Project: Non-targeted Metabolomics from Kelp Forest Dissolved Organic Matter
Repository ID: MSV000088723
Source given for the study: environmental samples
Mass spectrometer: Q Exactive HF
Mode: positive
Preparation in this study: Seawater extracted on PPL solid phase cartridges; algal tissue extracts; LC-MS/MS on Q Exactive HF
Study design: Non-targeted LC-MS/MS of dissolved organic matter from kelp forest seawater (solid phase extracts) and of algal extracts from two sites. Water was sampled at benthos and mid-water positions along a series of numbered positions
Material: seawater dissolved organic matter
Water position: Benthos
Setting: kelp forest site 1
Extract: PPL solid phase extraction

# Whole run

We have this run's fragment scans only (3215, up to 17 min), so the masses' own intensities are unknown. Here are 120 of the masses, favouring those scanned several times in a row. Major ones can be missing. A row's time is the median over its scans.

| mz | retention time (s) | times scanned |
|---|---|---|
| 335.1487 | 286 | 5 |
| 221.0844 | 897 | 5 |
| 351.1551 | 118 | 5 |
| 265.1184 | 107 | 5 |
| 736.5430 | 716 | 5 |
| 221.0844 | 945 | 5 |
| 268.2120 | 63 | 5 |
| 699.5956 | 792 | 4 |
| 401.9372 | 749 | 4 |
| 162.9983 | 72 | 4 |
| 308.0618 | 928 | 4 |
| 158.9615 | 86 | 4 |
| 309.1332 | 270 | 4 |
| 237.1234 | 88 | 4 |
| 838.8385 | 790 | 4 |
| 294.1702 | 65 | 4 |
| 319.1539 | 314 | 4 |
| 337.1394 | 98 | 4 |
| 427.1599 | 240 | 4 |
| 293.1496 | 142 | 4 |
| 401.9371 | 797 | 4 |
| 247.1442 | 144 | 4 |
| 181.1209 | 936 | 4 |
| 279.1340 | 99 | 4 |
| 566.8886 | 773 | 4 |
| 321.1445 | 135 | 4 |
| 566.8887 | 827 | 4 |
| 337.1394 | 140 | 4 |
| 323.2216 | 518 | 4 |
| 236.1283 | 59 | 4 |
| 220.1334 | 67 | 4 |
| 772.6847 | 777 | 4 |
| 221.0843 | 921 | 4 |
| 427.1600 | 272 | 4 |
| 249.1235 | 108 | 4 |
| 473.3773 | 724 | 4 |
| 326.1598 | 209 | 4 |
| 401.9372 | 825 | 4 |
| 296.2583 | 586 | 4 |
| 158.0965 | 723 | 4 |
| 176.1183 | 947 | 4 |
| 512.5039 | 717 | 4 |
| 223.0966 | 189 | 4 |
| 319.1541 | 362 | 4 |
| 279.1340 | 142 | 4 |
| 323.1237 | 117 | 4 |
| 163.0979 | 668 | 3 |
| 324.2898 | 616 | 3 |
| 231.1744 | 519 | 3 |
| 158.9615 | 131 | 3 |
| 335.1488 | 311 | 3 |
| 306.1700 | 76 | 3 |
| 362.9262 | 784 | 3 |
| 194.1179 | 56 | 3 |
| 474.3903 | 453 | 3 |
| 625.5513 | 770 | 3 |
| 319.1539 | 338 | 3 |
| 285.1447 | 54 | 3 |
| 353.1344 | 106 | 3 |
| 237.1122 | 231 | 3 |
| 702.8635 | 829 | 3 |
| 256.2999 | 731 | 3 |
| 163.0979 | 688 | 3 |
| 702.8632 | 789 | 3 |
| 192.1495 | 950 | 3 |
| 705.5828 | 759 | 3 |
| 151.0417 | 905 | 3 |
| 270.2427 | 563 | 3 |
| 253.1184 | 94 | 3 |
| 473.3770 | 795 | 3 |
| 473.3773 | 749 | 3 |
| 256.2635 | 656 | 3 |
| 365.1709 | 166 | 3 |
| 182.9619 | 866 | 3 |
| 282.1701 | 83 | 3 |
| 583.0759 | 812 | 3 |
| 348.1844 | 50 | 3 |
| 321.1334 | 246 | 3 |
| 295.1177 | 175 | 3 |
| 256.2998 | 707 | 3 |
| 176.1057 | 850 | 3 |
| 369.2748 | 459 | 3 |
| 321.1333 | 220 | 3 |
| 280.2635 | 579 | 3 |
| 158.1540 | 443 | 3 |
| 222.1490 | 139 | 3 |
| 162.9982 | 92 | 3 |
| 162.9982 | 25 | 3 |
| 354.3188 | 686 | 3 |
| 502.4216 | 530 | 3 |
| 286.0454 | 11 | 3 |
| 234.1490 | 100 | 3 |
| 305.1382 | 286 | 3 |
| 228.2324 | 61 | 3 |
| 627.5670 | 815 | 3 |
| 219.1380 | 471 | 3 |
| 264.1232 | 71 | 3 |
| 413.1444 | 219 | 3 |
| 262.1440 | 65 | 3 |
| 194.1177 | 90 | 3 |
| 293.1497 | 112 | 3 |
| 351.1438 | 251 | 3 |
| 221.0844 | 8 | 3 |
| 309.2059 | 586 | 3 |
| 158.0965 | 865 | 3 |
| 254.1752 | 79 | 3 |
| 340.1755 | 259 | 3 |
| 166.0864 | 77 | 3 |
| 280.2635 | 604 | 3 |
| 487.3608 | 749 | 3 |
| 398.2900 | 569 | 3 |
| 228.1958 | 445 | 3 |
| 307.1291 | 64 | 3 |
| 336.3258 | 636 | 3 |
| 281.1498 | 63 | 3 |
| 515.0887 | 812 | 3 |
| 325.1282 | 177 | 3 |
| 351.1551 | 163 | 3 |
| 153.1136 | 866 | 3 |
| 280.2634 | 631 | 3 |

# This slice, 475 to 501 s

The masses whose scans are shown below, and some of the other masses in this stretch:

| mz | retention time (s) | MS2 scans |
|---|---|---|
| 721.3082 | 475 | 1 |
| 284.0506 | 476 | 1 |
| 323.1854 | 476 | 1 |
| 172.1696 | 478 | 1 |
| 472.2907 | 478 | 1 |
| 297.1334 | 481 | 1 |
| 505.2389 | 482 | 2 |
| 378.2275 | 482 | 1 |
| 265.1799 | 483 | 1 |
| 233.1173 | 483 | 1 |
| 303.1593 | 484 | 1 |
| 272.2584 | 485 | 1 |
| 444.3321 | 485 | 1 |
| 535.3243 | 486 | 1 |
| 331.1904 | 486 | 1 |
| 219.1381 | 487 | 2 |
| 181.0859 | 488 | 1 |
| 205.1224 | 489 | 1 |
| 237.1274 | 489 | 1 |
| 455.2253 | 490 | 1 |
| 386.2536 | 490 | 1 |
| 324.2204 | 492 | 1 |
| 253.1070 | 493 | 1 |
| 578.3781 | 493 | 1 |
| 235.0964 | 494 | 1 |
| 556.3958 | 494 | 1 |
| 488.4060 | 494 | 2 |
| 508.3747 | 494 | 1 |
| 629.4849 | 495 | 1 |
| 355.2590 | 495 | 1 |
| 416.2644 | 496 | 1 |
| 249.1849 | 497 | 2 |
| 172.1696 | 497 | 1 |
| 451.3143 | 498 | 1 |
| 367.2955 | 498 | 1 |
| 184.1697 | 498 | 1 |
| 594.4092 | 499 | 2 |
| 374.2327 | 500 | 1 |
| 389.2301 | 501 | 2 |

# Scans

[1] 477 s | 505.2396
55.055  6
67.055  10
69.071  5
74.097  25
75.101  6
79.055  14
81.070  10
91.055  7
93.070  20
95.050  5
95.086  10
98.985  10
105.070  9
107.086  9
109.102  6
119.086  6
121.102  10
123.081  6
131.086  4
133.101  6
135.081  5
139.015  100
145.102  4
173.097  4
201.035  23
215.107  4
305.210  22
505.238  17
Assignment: By mass alone: 133.101 C10H13+, 123.081 C8H11O+, 121.102 C9H13+, 119.086 C9H11+, 109.102 C8H13+, 107.086 C8H11+, 105.070 C8H9+, 95.086 C7H11+, 93.070 C7H9+, 91.055 C7H7+, 81.070 C6H9+, 79.055 C6H7+, 74.097 C4H12N+. No confident formula. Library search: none.

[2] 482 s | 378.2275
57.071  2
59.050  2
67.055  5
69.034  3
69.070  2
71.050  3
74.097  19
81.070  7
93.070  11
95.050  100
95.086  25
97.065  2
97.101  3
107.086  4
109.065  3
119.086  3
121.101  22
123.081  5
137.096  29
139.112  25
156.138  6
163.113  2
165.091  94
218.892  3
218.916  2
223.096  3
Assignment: Composition C21H32NO5+; not identified further.
Fragment ions:
67.055 = C5H7+
74.097 = C4H12N+
81.070 = C6H9+
93.070 = C7H9+
95.050 = C6H7O+
95.086 = C7H11+
107.086 = C8H11+
121.101 = C9H13+
123.081 = C8H11O+
137.096 = C9H13O+
139.112 = C9H15O+
156.138 = C9H18NO+
165.091 = C10H13O2+

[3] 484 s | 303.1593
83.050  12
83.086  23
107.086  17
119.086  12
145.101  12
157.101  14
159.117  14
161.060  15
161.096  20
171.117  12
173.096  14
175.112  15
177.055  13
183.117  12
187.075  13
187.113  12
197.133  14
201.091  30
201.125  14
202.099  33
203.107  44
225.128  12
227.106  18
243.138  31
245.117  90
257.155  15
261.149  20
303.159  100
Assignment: Composition C18H23O4+; not identified further.
Fragment ions:
83.050 = C5H7O+
83.086 = C6H11+
107.086 = C8H11+
119.086 = C9H11+
145.101 = C11H13+
157.101 = C12H13+
159.117 = C12H15+
161.060 = C10H9O2+
161.096 = C11H13O+
171.117 = C13H15+
173.096 = C12H13O+
175.112 = C12H15O+
177.055 = C10H9O3+
183.117 = C14H15+
187.075 = C12H11O2+
187.113 = C13H15O+
197.133 = C15H17+
201.091 = C13H13O2+
202.099 = C13H14O2+•
203.107 = C13H15O2+
225.128 = C16H17O+ (loss of C2H6O3)
227.106 = C15H15O2+ (loss of C3H8O2)
243.138 = C16H19O2+ (loss of C2H4O2)
245.117 = C15H17O3+ (loss of C3H6O)
257.155 = C17H21O2+ (loss of CH2O2)
261.149 = C16H21O3+ (loss of C2H2O)
303.159 = C18H23O4+ precursor

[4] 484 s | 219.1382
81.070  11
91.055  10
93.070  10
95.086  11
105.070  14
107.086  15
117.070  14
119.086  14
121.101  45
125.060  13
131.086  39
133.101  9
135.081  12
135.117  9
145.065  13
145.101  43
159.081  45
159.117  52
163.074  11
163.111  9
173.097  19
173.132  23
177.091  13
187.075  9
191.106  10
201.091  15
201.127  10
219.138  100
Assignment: Composition C14H19O2+; not identified further.
Fragment ions:
81.070 = C6H9+
91.055 = C7H7+
93.070 = C7H9+
95.086 = C7H11+
105.070 = C8H9+
107.086 = C8H11+
117.070 = C9H9+
119.086 = C9H11+
121.101 = C9H13+ (loss of C5H6O2)
125.060 = C7H9O2+ (loss of C7H10)
131.086 = C10H11+ (loss of C4H8O2)
133.101 = C10H13+ (loss of C4H6O2)
135.081 = C9H11O+ (loss of C5H8O)
135.117 = C10H15+ (loss of C4H4O2)
145.065 = C10H9O+ (loss of C4H10O)
145.101 = C11H13+ (loss of C3H6O2)
159.081 = C11H11O+ (loss of C3H8O)
159.117 = C12H15+ (loss of C2H4O2)
163.111 = C11H15O+ (loss of C3H4O)
173.097 = C12H13O+ (loss of C2H6O)
173.132 = C13H17+ (loss of CH2O2)
177.091 = C11H13O2+ (loss of C3H6)
191.106 = C12H15O2+ (loss of C2H4)
201.127 = C14H17O+ (loss of H2O)
219.138 = C14H19O2+ precursor

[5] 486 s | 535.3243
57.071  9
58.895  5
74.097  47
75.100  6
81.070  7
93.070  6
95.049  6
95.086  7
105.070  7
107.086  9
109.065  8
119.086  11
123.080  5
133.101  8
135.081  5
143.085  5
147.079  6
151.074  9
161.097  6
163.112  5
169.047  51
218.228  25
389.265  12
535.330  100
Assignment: By mass alone: 163.112 C11H15O+, 135.081 C9H11O+, 133.101 C10H13+, 119.086 C9H11+, 107.086 C8H11+, 105.070 C8H9+, 95.086 C7H11+, 93.070 C7H9+, 81.070 C6H9+, 74.097 C4H12N+, 57.071 C4H9+. No confident formula. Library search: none.

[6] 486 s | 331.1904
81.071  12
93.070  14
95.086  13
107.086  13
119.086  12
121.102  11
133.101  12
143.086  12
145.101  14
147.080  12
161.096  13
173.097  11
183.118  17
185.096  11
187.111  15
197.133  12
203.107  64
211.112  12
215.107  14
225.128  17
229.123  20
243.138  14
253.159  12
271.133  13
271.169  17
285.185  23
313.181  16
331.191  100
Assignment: Composition C20H27O4+; not identified further.
Fragment ions:
81.071 = C6H9+
93.070 = C7H9+
95.086 = C7H11+
107.086 = C8H11+
119.086 = C9H11+
121.102 = C9H13+
133.101 = C10H13+
143.086 = C11H11+
145.101 = C11H13+
147.080 = C10H11O+
161.096 = C11H13O+
173.097 = C12H13O+
183.118 = C14H15+
185.096 = C13H13O+
197.133 = C15H17+
203.107 = C13H15O2+
211.112 = C15H15O+
215.107 = C14H15O2+
225.128 = C16H17O+
229.123 = C15H17O2+
243.138 = C16H19O2+ (loss of C4H8O2)
253.159 = C18H21O+ (loss of C2H6O3)
271.133 = C17H19O3+ (loss of C3H8O)
271.169 = C18H23O2+ (loss of C2H4O2)
285.185 = C19H25O2+ (loss of CH2O2)
313.181 = C20H25O3+ (loss of H2O)
331.191 = C20H27O4+ precursor

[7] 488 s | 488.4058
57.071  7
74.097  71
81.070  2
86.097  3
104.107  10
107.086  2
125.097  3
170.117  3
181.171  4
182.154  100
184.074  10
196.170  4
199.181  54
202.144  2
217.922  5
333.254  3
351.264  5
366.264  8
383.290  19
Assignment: By mass alone: 104.107 C5H14NO+, 74.097 C4H12N+. Tentative formulas, best first: C26H54N3O5+ 0.47. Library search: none.

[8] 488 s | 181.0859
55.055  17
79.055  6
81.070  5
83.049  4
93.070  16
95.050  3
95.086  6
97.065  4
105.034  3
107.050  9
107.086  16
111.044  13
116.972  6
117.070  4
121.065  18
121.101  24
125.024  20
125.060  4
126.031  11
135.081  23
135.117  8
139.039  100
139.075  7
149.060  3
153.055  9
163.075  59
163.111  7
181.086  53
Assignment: C10H13O3+; most likely C10H12O3 as [M+H]+. No structure assigned.
Fragment ions:
55.055 = C4H7+
79.055 = C6H7+
81.070 = C6H9+
83.049 = C5H7O+ (loss of C5H6O2)
93.070 = C7H9+ (loss of C3H4O3)
95.086 = C7H11+ (loss of C3H2O3)
107.050 = C7H7O+ (loss of C3H6O2)
107.086 = C8H11+ (loss of C2H2O3)
111.044 = C6H7O2+ (loss of C4H6O)
117.070 = C9H9+ (loss of CH2O2 + H2O)
121.065 = C8H9O+ (loss of C2H4O2)
125.024 = C6H5O3+ (loss of C4H8)
125.060 = C7H9O2+ (loss of C3H4O)
126.031 = C6H6O3+•
135.081 = C9H11O+ (loss of CH2O2)
139.039 = C7H7O3+ (loss of C3H6)
139.075 = C8H11O2+ (loss of C2H2O)
153.055 = C8H9O3+ (loss of C2H4)
163.075 = C10H11O2+ (loss of H2O)
181.086 = C10H13O3+ precursor

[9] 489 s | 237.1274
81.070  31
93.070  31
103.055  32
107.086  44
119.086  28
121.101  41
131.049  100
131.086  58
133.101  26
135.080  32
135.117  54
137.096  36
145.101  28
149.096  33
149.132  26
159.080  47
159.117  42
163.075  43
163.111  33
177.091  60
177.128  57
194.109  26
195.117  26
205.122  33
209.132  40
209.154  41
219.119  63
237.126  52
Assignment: Losses from the precursor: CO to 209.132, C2H2O to 195.117, C6H6 to 159.080. By mass alone: 159.117 C12H15+, 131.086 C10H11+, 131.049 C9H7O+, 119.086 C9H11+, 103.055 C8H7+, 93.070 C7H9+, 81.070 C6H9+. No confident formula. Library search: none.

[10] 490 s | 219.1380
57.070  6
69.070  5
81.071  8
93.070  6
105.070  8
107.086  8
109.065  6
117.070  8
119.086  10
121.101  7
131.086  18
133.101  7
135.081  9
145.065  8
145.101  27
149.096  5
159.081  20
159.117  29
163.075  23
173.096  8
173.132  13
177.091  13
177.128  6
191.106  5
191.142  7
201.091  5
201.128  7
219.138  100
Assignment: Composition C14H19O2+; not identified further.
Fragment ions:
57.070 = C4H9+
69.070 = C5H9+
81.071 = C6H9+
93.070 = C7H9+
105.070 = C8H9+
107.086 = C8H11+
109.065 = C7H9O+
117.070 = C9H9+
119.086 = C9H11+
121.101 = C9H13+ (loss of C5H6O2)
131.086 = C10H11+ (loss of C4H8O2)
133.101 = C10H13+ (loss of C4H6O2)
135.081 = C9H11O+ (loss of C5H8O)
145.065 = C10H9O+ (loss of C4H10O)
145.101 = C11H13+ (loss of C3H6O2)
149.096 = C10H13O+ (loss of C4H6O)
159.081 = C11H11O+ (loss of C3H8O)
159.117 = C12H15+ (loss of C2H4O2)
163.075 = C10H11O2+ (loss of C4H8)
173.096 = C12H13O+ (loss of C2H6O)
173.132 = C13H17+ (loss of CH2O2)
177.091 = C11H13O2+ (loss of C3H6)
177.128 = C12H17O+ (loss of C2H2O)
201.128 = C14H17O+ (loss of H2O)
219.138 = C14H19O2+ precursor

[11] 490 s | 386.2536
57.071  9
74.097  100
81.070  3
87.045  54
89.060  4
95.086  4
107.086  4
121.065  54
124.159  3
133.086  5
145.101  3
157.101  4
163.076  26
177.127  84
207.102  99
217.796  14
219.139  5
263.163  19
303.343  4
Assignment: Composition C20H36NO6+; not identified further. Class: Benzene and substituted derivatives.
Fragment ions:
57.071 = C4H9+
87.045 = C4H7O2+
89.060 = C4H9O2+
121.065 = C8H9O+
133.086 = C6H13O3+
157.101 = C12H13+
163.076 = C10H11O2+
177.127 = C12H17O+
207.102 = C12H15O3+

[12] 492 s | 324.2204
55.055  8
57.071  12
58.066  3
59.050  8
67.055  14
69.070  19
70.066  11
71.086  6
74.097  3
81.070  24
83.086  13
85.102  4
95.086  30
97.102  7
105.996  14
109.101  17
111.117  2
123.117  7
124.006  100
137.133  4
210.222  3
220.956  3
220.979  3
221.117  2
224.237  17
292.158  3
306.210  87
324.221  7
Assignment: C15H34NO4S+; most likely C15H33NO4S as [M+H]+. No structure assigned. Class: Organic sulfonic acids and derivatives.
Fragment ions:
55.055 = C4H7+
57.071 = C4H9+
59.050 = C3H7O+
67.055 = C5H7+
69.070 = C5H9+
70.066 = C4H8N+
71.086 = C5H11+
81.070 = C6H9+
83.086 = C6H11+
95.086 = C7H11+
97.102 = C7H13+
105.996 = C2H4NO2S+
109.101 = C8H13+
123.117 = C9H15+
124.006 = C2H6NO3S+
224.237 = C15H30N+
306.210 = C15H32NO3S+ (loss of H2O)
324.221 = C15H34NO4S+ precursor
Possible structures for C15H33NO4S [M+H]+ (probability):
CCCCCCCCCCCCC(O)C(N)CS(=O)(=O)O (in silico) (16%)
other (84%)

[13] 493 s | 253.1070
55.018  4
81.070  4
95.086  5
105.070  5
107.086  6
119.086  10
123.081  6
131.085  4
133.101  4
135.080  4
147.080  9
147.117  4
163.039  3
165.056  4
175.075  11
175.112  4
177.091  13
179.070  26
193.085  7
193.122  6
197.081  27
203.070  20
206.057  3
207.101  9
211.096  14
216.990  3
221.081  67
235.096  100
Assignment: C13H17O5+; most likely C13H16O5 as [M+H]+. No structure assigned.
Fragment ions:
95.086 = C7H11+
105.070 = C8H9+
107.086 = C8H11+
119.086 = C9H11+
123.081 = C8H11O+
133.101 = C10H13+
147.080 = C10H11O+
165.056 = C9H9O3+ (loss of C4H8O2)
175.075 = C11H11O2+ (loss of C2H6O3)
175.112 = C12H15O+ (loss of CH2O4)
177.091 = C11H13O2+ (loss of C2H4O3)
179.070 = C10H11O3+ (loss of C3H6O2)
197.081 = C10H13O4+ (loss of C3H4O)
203.070 = C12H11O3+
221.081 = C12H13O4+ (loss of CH4O)
235.096 = C13H15O4+ (loss of H2O)

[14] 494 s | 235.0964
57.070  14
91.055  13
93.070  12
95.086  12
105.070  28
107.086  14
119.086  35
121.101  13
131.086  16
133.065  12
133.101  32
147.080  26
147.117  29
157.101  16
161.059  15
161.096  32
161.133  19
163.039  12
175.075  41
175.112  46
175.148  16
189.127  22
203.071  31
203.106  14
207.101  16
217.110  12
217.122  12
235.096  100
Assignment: Composition C13H15O4+; not identified further.
Fragment ions:
57.070 = C4H9+
91.055 = C7H7+
93.070 = C7H9+
95.086 = C7H11+
105.070 = C8H9+
107.086 = C8H11+
119.086 = C9H11+
121.101 = C9H13+
131.086 = C10H11+
133.065 = C9H9O+
133.101 = C10H13+
147.080 = C10H11O+ (loss of C3H4O3)
147.117 = C11H15+ (loss of C2O4)
161.059 = C10H9O2+ (loss of C3H6O2)
161.096 = C11H13O+ (loss of C2H2O3)
163.039 = C9H7O3+ (loss of C4H8O)
175.075 = C11H11O2+ (loss of C2H4O2)
203.071 = C12H11O3+ (loss of CH4O)
235.096 = C13H15O4+ precursor

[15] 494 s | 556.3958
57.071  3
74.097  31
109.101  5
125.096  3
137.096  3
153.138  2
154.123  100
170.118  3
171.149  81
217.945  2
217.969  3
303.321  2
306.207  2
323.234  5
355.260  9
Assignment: By mass alone: 171.149 C9H19N2O+, 154.123 C9H16NO+, 109.101 C8H13+, 74.097 C4H12N+. Tentative formulas, best first: C29H54N3O7+ 0.46. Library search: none.

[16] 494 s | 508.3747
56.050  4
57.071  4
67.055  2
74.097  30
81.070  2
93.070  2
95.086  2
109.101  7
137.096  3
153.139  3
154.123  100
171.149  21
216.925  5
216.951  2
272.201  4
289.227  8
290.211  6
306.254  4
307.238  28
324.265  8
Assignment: C28H50N3O5+; most likely C28H49N3O5 as [M+H]+. No structure assigned.
Fragment ions:
74.097 = C4H12N+
109.101 = C8H13+
154.123 = C9H16NO+
171.149 = C9H19N2O+
290.211 = C18H28NO2+
306.254 = C18H32N3O+
307.238 = C18H31N2O2+
324.265 = C18H34N3O2+

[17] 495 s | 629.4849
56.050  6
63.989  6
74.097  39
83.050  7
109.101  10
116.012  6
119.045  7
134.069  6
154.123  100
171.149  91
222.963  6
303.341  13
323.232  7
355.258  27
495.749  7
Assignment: By mass alone: 171.149 C9H19N2O+, 154.123 C9H16NO+, 109.101 C8H13+, 83.050 C5H7O+, 74.097 C4H12N+. No confident formula. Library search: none.

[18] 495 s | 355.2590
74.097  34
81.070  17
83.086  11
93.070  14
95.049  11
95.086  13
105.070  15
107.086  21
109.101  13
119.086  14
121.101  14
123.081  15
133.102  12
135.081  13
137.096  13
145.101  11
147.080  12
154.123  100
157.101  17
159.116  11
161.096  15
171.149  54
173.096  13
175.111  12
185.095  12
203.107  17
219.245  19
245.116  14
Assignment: By mass alone: 154.123 C9H16NO+, 135.081 C9H11O+, 133.102 C10H13+, 123.081 C8H11O+, 121.101 C9H13+, 119.086 C9H11+, 109.101 C8H13+, 107.086 C8H11+, 105.070 C8H9+, 95.086 C7H11+, 95.049 C6H7O+, 93.070 C7H9+, 83.086 C6H11+, 81.070 C6H9+, 74.097 C4H12N+. No confident formula. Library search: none.

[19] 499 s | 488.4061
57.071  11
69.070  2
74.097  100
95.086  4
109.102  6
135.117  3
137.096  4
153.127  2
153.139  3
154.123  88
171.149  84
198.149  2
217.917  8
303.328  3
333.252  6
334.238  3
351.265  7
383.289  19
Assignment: By mass alone: 171.149 C9H19N2O+, 154.123 C9H16NO+, 109.102 C8H13+, 74.097 C4H12N+. Tentative formulas, best first: C26H54N3O5+ 0.44. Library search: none.

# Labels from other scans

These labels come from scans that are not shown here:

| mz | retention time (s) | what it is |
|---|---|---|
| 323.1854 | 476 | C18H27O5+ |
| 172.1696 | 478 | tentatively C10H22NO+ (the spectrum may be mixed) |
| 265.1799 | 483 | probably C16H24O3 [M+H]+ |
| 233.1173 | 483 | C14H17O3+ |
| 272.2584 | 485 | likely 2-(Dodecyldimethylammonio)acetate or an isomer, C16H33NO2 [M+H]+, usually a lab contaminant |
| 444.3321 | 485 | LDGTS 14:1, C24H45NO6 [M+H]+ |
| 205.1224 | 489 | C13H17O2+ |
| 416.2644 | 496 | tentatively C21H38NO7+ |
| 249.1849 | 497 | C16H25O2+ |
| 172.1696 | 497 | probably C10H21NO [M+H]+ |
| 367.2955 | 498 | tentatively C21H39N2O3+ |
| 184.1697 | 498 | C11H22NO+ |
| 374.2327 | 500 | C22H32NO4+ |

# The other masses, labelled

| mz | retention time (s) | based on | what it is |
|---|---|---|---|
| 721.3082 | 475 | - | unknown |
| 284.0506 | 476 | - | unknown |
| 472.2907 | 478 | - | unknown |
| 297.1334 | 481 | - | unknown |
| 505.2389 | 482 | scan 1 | unknown |
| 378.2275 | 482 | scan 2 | C21H32NO5+ |
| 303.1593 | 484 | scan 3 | C18H23O4+ |
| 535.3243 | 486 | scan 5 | unknown |
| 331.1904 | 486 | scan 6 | C20H27O4+ |
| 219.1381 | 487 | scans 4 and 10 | C14H19O2+ |
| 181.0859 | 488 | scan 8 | probably C10H12O3 [M+H]+ |
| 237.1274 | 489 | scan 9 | unknown |
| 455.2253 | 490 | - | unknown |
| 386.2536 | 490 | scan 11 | C20H36NO6+ |
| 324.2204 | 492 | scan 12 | probably C15H33NO4S [M+H]+ |
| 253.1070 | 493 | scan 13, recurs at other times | probably C13H16O5 [M+H]+ (perhaps background, or a peak's tail) |
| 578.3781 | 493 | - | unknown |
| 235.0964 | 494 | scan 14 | C13H15O4+ |
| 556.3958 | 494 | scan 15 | unknown |
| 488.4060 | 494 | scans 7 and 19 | unknown |
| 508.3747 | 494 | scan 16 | probably C28H49N3O5 [M+H]+ |
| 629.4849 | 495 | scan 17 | unknown |
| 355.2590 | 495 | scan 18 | unknown |
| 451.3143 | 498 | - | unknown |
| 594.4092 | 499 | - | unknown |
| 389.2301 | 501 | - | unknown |